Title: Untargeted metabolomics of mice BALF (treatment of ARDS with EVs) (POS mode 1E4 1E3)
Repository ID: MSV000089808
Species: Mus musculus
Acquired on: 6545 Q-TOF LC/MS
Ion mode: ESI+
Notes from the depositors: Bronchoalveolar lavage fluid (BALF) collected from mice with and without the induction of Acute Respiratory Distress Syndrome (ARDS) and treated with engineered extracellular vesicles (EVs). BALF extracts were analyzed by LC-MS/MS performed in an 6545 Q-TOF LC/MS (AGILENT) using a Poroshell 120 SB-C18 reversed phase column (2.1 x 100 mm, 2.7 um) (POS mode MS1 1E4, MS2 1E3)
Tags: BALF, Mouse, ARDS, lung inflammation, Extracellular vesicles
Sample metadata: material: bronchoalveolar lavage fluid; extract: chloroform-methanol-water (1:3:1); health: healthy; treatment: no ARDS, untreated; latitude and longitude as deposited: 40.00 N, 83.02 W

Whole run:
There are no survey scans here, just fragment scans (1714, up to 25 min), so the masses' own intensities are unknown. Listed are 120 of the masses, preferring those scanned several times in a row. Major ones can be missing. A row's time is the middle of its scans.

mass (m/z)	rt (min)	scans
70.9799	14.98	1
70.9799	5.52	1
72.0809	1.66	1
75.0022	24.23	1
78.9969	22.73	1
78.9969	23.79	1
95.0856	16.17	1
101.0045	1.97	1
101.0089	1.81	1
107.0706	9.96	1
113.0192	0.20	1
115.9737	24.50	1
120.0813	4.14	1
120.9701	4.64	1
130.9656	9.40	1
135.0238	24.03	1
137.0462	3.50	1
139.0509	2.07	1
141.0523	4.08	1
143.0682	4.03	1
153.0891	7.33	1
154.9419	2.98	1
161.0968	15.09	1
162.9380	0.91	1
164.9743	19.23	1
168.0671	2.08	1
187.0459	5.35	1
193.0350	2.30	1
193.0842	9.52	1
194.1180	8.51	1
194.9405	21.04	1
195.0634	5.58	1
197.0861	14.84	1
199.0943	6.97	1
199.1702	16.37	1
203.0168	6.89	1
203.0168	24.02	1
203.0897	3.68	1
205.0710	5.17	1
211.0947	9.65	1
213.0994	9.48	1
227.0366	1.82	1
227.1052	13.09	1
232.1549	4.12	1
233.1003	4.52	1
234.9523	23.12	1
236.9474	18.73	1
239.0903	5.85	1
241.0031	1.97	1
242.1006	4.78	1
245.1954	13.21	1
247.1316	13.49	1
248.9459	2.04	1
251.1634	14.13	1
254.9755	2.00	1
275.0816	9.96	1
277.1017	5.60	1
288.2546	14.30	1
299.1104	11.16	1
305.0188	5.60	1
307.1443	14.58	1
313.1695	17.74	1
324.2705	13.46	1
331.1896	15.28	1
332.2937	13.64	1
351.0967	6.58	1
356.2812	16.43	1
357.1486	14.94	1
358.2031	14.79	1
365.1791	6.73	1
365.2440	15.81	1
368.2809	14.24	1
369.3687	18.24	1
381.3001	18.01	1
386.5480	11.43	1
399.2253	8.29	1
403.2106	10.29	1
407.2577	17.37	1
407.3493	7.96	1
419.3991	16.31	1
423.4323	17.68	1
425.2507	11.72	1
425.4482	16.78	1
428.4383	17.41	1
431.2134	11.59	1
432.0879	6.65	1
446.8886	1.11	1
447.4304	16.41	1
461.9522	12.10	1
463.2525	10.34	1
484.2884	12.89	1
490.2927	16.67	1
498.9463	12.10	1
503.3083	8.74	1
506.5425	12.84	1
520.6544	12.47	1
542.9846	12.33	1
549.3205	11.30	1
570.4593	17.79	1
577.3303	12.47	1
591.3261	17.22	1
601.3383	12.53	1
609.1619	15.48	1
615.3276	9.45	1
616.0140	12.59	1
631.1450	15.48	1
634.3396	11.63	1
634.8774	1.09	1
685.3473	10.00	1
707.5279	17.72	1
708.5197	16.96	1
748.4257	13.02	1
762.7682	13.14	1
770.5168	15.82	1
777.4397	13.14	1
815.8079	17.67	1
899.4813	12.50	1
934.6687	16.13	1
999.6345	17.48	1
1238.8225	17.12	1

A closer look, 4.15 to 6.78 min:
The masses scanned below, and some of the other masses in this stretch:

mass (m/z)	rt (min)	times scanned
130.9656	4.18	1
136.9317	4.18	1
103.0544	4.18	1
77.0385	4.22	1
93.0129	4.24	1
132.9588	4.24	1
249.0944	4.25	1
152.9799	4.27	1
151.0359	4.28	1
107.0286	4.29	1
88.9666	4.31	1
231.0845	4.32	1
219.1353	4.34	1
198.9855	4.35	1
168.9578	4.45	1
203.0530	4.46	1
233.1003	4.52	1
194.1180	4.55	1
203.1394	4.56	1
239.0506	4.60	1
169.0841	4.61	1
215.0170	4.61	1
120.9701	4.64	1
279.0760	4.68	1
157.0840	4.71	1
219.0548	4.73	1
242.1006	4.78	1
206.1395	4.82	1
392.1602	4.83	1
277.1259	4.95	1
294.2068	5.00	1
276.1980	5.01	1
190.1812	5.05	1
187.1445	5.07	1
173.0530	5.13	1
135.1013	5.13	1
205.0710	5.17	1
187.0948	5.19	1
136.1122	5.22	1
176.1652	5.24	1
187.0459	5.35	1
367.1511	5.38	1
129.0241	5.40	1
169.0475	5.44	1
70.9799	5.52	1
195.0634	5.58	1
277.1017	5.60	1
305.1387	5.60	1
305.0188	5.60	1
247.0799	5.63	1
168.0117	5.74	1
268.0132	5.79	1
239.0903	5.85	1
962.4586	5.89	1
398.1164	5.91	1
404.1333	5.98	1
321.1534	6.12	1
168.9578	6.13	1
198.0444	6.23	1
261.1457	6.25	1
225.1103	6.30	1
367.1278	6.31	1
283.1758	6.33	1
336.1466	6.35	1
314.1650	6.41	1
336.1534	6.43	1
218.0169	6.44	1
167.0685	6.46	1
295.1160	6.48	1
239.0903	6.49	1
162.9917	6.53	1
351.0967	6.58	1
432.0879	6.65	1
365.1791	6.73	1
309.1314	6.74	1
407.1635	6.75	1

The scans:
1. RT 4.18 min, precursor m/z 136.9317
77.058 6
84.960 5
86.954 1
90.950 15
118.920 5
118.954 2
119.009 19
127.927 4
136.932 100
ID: Likely inorganic or metal-containing ion. Estimated probability 0.80.

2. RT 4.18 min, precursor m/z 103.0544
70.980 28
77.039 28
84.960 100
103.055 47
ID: The ion is C8H7+. Possibly formed in the source. Much of the strong signal is not assigned to this ion.

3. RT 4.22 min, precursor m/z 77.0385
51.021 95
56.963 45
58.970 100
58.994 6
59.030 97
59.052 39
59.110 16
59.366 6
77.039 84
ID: Tentative composition C6H5+. This scan alone may not settle the call.

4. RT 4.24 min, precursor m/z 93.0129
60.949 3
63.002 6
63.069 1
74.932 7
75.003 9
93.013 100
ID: Tentative composition CH5N2OS+. This scan alone may not settle the call.

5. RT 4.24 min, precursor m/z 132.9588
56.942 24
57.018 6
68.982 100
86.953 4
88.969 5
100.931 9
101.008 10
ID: Likely inorganic or metal-containing ion. Estimated probability 0.80.

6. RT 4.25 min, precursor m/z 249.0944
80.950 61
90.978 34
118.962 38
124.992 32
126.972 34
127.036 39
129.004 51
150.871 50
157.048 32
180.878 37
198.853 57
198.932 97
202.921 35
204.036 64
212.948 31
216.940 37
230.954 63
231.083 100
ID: Neutral losses: H2O to 231.083, C2H7N to 204.036.

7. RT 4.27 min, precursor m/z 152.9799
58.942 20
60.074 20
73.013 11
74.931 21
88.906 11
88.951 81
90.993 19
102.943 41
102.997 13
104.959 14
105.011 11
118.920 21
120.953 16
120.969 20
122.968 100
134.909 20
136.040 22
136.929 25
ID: Likely inorganic or metal-containing ion. This scan alone may not settle the call. Estimated probability 0.78.

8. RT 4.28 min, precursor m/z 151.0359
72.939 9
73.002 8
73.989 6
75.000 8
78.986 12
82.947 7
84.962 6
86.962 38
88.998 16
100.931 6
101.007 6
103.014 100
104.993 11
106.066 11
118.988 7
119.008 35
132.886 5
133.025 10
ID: Neutral losses: H2O to 133.025, C2H6O to 104.993.

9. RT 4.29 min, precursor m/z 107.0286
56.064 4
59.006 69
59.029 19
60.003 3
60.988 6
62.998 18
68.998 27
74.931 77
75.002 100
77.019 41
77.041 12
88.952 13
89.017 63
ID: Neutral losses: H2O to 89.017, CH2O to 77.019, CH4O to 75.002.

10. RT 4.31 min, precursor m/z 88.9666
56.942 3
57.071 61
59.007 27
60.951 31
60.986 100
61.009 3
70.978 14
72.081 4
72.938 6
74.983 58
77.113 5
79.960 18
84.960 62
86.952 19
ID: Likely inorganic or metal-containing ion. Estimated probability 0.80.

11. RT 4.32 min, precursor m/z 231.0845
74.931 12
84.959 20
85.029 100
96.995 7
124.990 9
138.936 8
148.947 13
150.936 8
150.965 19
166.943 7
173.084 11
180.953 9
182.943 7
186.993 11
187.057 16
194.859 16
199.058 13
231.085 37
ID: Neutral losses: CH4O to 199.058.

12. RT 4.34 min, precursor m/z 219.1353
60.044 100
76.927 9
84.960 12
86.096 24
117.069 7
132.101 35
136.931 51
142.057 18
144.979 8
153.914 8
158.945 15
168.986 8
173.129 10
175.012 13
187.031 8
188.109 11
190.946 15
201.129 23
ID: Tentatively Serylleucine, CC(C)CC(NC(=O)C(N)CO)C(=O)O or a related isomer (C9H18N2O4, [M+H]+).

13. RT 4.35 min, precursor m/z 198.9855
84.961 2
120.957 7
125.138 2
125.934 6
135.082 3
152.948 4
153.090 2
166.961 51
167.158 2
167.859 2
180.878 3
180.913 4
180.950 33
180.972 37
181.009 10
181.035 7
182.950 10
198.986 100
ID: Likely inorganic or metal-containing ion. Estimated probability 0.80.

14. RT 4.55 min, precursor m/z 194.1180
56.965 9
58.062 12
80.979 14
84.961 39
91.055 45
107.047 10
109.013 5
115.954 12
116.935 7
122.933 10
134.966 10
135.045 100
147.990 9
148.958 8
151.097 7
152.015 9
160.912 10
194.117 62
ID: The ion is C11H16NO2+. Estimated probability 1.00.
Fragment ions: 91.055 = C7H7+ | 135.045 = C8H7O2+ loss of C3H9N | 194.117 = precursor

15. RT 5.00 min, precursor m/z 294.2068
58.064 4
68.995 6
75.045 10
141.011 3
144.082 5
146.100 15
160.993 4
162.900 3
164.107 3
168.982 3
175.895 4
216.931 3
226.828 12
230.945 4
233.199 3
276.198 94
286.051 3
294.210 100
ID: Ranked ion formulas (unconfirmed): C17H28NO3+, score 0.95. Top candidate: [M+H]+ of C17H27NO3. If C17H28NO3+: assigned ions: 276.198 C17H26NO2+, 144.082 C10H10N+, 75.045 C3H7O2+.

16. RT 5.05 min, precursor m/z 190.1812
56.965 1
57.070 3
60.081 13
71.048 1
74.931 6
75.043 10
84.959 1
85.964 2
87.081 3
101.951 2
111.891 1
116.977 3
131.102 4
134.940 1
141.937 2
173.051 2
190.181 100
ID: Tentative composition C10H24NO2+. Estimated probability 0.81.
Fragment ions: 57.070 = C4H9+ | 60.081 = C3H10N+ | 75.043 = C3H7O2+ | 87.081 = C5H11O+ | 190.181 = precursor

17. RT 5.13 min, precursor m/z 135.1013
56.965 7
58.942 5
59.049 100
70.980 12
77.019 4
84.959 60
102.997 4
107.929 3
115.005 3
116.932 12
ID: Tentative composition C6H15O3+. The call may need more than this one scan. Estimated probability 0.66.
Structure candidates for C6H14O3 [M+H]+, most likely first: 2-(2-Ethoxyethoxy)ethanol, CCOCCOCCO: 0.23 | something else: 0.77
Fragment ions: 59.049 = C3H7O+ loss of C3H8O2

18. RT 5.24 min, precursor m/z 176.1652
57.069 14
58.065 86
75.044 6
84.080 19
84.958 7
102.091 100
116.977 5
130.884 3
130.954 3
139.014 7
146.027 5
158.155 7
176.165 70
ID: C9H22NO2+; most likely C9H21NO2 as [M+H]+. No structure assigned. Estimated probability 0.92.
Fragment ions: 57.069 = C4H9+ | 58.065 = C3H8N+ | 75.044 = C3H7O2+ | 84.080 = C5H10N+ | 102.091 = C5H12NO+ loss of C4H10O | 158.155 = C9H20NO+ loss of H2O | 176.165 = precursor

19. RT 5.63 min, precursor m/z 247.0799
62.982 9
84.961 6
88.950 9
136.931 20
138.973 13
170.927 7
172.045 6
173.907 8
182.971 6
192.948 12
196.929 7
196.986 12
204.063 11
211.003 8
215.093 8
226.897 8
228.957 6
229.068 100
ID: Ranked ion formulas (unconfirmed): C8H16NaO7+, score 0.13; C14H15O2S+, score 0.10. Neutral losses: H2O to 229.068.

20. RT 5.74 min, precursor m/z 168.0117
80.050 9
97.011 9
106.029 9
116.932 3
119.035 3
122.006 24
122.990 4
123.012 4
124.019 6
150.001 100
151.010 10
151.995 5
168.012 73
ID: C7H6NO2S+; most likely C7H5NO2S as [M+H]+. No structure assigned. Estimated probability 0.85.
Fragment ions: 80.050 = C5H6N+ loss of C2O2S | 97.011 = C5H5S+ loss of C2HNO2 | 106.029 = C6H4NO+ loss of CH2OS | 122.006 = C6H4NS+ loss of CH2O2 | 150.001 = C7H4NOS+ loss of H2O | 151.010 = C7H5NOS+• | 168.012 = precursor

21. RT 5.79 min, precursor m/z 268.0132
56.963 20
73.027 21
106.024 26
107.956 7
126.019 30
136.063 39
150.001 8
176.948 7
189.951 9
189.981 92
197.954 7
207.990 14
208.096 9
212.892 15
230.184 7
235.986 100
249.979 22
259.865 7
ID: Neutral losses: CH4O to 235.986.

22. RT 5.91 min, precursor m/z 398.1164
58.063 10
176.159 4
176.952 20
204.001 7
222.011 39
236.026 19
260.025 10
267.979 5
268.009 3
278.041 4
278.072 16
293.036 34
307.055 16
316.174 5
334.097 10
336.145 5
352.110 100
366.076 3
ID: Ranked ion formulas (unconfirmed): C18H21N3NaO4S+, score 0.12. Neutral losses: CH2O2 to 352.110.

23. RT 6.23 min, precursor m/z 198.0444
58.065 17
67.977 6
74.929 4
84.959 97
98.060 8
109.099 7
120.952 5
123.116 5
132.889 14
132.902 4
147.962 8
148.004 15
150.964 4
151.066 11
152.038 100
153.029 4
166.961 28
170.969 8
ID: Neutral losses: CH2O2 to 152.038.

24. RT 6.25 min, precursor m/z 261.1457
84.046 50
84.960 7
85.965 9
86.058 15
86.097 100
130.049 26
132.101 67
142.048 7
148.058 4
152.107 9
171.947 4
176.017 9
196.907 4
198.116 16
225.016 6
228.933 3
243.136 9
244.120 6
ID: [M+H]+ of gamma-Glutamylleucine (C11H20N2O5); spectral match. CC(C)CC(N=C(O)CCC(N)C(=O)O)C(=O)O Isomers are not excluded. Belongs to Carboxylic acids and derivatives.
Fragment ions: 86.097 = C5H12N+ | 130.049 = C5H8NO3+ | 132.101 = C6H14NO2+ | 152.107 = C9H14NO+ | 244.120 = C11H18NO5+ loss of NH3

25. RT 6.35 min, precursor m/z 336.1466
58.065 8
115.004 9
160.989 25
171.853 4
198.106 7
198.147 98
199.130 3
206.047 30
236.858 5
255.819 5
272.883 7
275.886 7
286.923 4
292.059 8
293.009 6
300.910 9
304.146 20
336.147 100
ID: Tentatively CCCCOCC(O)C[N+](C)(C)CC(O)CS(=O)(=O)[O-] (C12H27NO6S, [M+Na]+). This ion alone may not settle the call. Estimated probability 0.68.
Fragment ions: 58.065 = C3H8N+ | 160.989 = C3H6NaO4S+ | 198.147 = C9H21NNaO2+ | 206.047 = C5H13NNaO4S+ | 336.147 = precursor

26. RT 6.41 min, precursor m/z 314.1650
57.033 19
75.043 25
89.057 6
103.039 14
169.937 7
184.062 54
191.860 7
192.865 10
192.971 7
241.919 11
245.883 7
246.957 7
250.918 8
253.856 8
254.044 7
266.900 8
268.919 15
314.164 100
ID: Appears at about the same time as scan 25, and the two masses fit one molecule, C12H27NO6S, as [M+Na]+ there and [M+H]+ here. That would make the ion C12H28NO6S+.

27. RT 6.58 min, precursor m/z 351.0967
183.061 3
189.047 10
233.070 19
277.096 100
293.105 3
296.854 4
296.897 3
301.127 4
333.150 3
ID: Ranked ion formulas (unconfirmed): C12H20N2O8P+, score 0.28. Neutral losses: C2H2O3 to 277.096.

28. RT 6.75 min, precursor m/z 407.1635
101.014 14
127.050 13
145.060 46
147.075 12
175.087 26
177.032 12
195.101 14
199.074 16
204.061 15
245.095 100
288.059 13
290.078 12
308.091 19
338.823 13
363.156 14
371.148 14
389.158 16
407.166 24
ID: No confident match or formula.

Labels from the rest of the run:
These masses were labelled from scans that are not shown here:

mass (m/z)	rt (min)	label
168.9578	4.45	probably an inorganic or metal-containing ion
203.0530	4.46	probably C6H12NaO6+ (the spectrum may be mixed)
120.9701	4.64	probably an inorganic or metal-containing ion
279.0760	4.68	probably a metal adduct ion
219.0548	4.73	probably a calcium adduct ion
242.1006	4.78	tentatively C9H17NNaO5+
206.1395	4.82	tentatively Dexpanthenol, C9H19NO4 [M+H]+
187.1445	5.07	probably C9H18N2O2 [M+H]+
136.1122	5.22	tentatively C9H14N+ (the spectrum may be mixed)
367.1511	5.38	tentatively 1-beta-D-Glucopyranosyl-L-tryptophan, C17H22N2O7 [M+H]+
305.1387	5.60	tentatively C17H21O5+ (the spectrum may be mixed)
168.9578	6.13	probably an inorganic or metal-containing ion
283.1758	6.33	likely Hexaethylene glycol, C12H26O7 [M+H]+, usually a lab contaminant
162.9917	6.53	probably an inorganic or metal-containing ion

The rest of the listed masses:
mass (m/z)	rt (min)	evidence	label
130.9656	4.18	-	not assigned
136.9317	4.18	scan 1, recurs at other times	probably an inorganic or metal-containing ion (perhaps background, or a peak's tail)
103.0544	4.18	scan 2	probably C8H7+ (the spectrum may be mixed)
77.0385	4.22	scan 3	tentatively C6H5+
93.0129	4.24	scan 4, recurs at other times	tentatively CH5N2OS+ (perhaps background, or a peak's tail)
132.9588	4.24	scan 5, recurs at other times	probably an inorganic or metal-containing ion (perhaps background, or a peak's tail)
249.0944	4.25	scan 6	not assigned
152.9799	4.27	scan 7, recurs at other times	probably an inorganic or metal-containing ion (perhaps background, or a peak's tail)
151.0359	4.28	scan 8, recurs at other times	not assigned (perhaps background, or a peak's tail)
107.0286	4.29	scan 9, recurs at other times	not assigned (perhaps background, or a peak's tail)
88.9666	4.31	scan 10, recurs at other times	probably an inorganic or metal-containing ion (perhaps background, or a peak's tail)
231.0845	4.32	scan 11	not assigned
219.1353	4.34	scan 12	tentatively Serylleucine or an isomer, C9H18N2O4 [M+H]+
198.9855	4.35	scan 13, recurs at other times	probably an inorganic or metal-containing ion (perhaps background, or a peak's tail)
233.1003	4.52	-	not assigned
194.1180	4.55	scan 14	C11H16NO2+
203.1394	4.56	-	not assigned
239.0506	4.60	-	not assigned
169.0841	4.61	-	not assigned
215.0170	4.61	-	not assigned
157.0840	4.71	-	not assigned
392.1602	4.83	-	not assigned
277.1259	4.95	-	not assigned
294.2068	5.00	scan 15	not assigned
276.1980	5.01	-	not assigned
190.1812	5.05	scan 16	tentatively C10H24NO2+
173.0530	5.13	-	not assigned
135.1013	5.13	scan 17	tentatively C6H15O3+
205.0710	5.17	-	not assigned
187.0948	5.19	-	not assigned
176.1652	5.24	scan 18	probably C9H21NO2 [M+H]+
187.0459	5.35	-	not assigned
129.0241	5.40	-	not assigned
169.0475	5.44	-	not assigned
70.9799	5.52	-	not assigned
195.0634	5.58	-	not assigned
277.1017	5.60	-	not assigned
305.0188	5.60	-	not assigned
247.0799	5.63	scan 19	not assigned
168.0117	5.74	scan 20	probably C7H5NO2S [M+H]+
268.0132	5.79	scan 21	not assigned
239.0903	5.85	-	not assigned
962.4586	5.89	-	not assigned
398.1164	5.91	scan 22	not assigned
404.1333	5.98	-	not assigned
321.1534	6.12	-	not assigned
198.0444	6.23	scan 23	not assigned
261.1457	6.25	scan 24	putatively gamma-Glutamylleucine or an isomer, C11H20N2O5 [M+H]+
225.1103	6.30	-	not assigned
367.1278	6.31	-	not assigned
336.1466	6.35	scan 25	tentatively CCCCOCC(O)C[N+](C)(C)CC(O)CS(=O)(=O)[O-], C12H27NO6S [M+Na]+
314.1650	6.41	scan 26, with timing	probably [M+H]+ of the molecule that gives 336.1466 (tentatively CCCCOCC(O)C[N+](C)(C)CC(O)CS(=O)(=O)[O-])
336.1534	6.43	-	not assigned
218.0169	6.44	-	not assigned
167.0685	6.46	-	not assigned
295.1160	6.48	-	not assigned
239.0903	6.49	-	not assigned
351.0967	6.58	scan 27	not assigned
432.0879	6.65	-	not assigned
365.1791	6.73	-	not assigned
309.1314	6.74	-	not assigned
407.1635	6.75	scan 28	not assigned

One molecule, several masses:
- At 6.35 min, 2 masses probably come from one molecule, tentatively CCCCOCC(O)C[N+](C)(C)CC(O)CS(=O)(=O)[O-] (C12H27NO6S): 336.1466 [M+Na]+ and 314.1650 [M+H]+.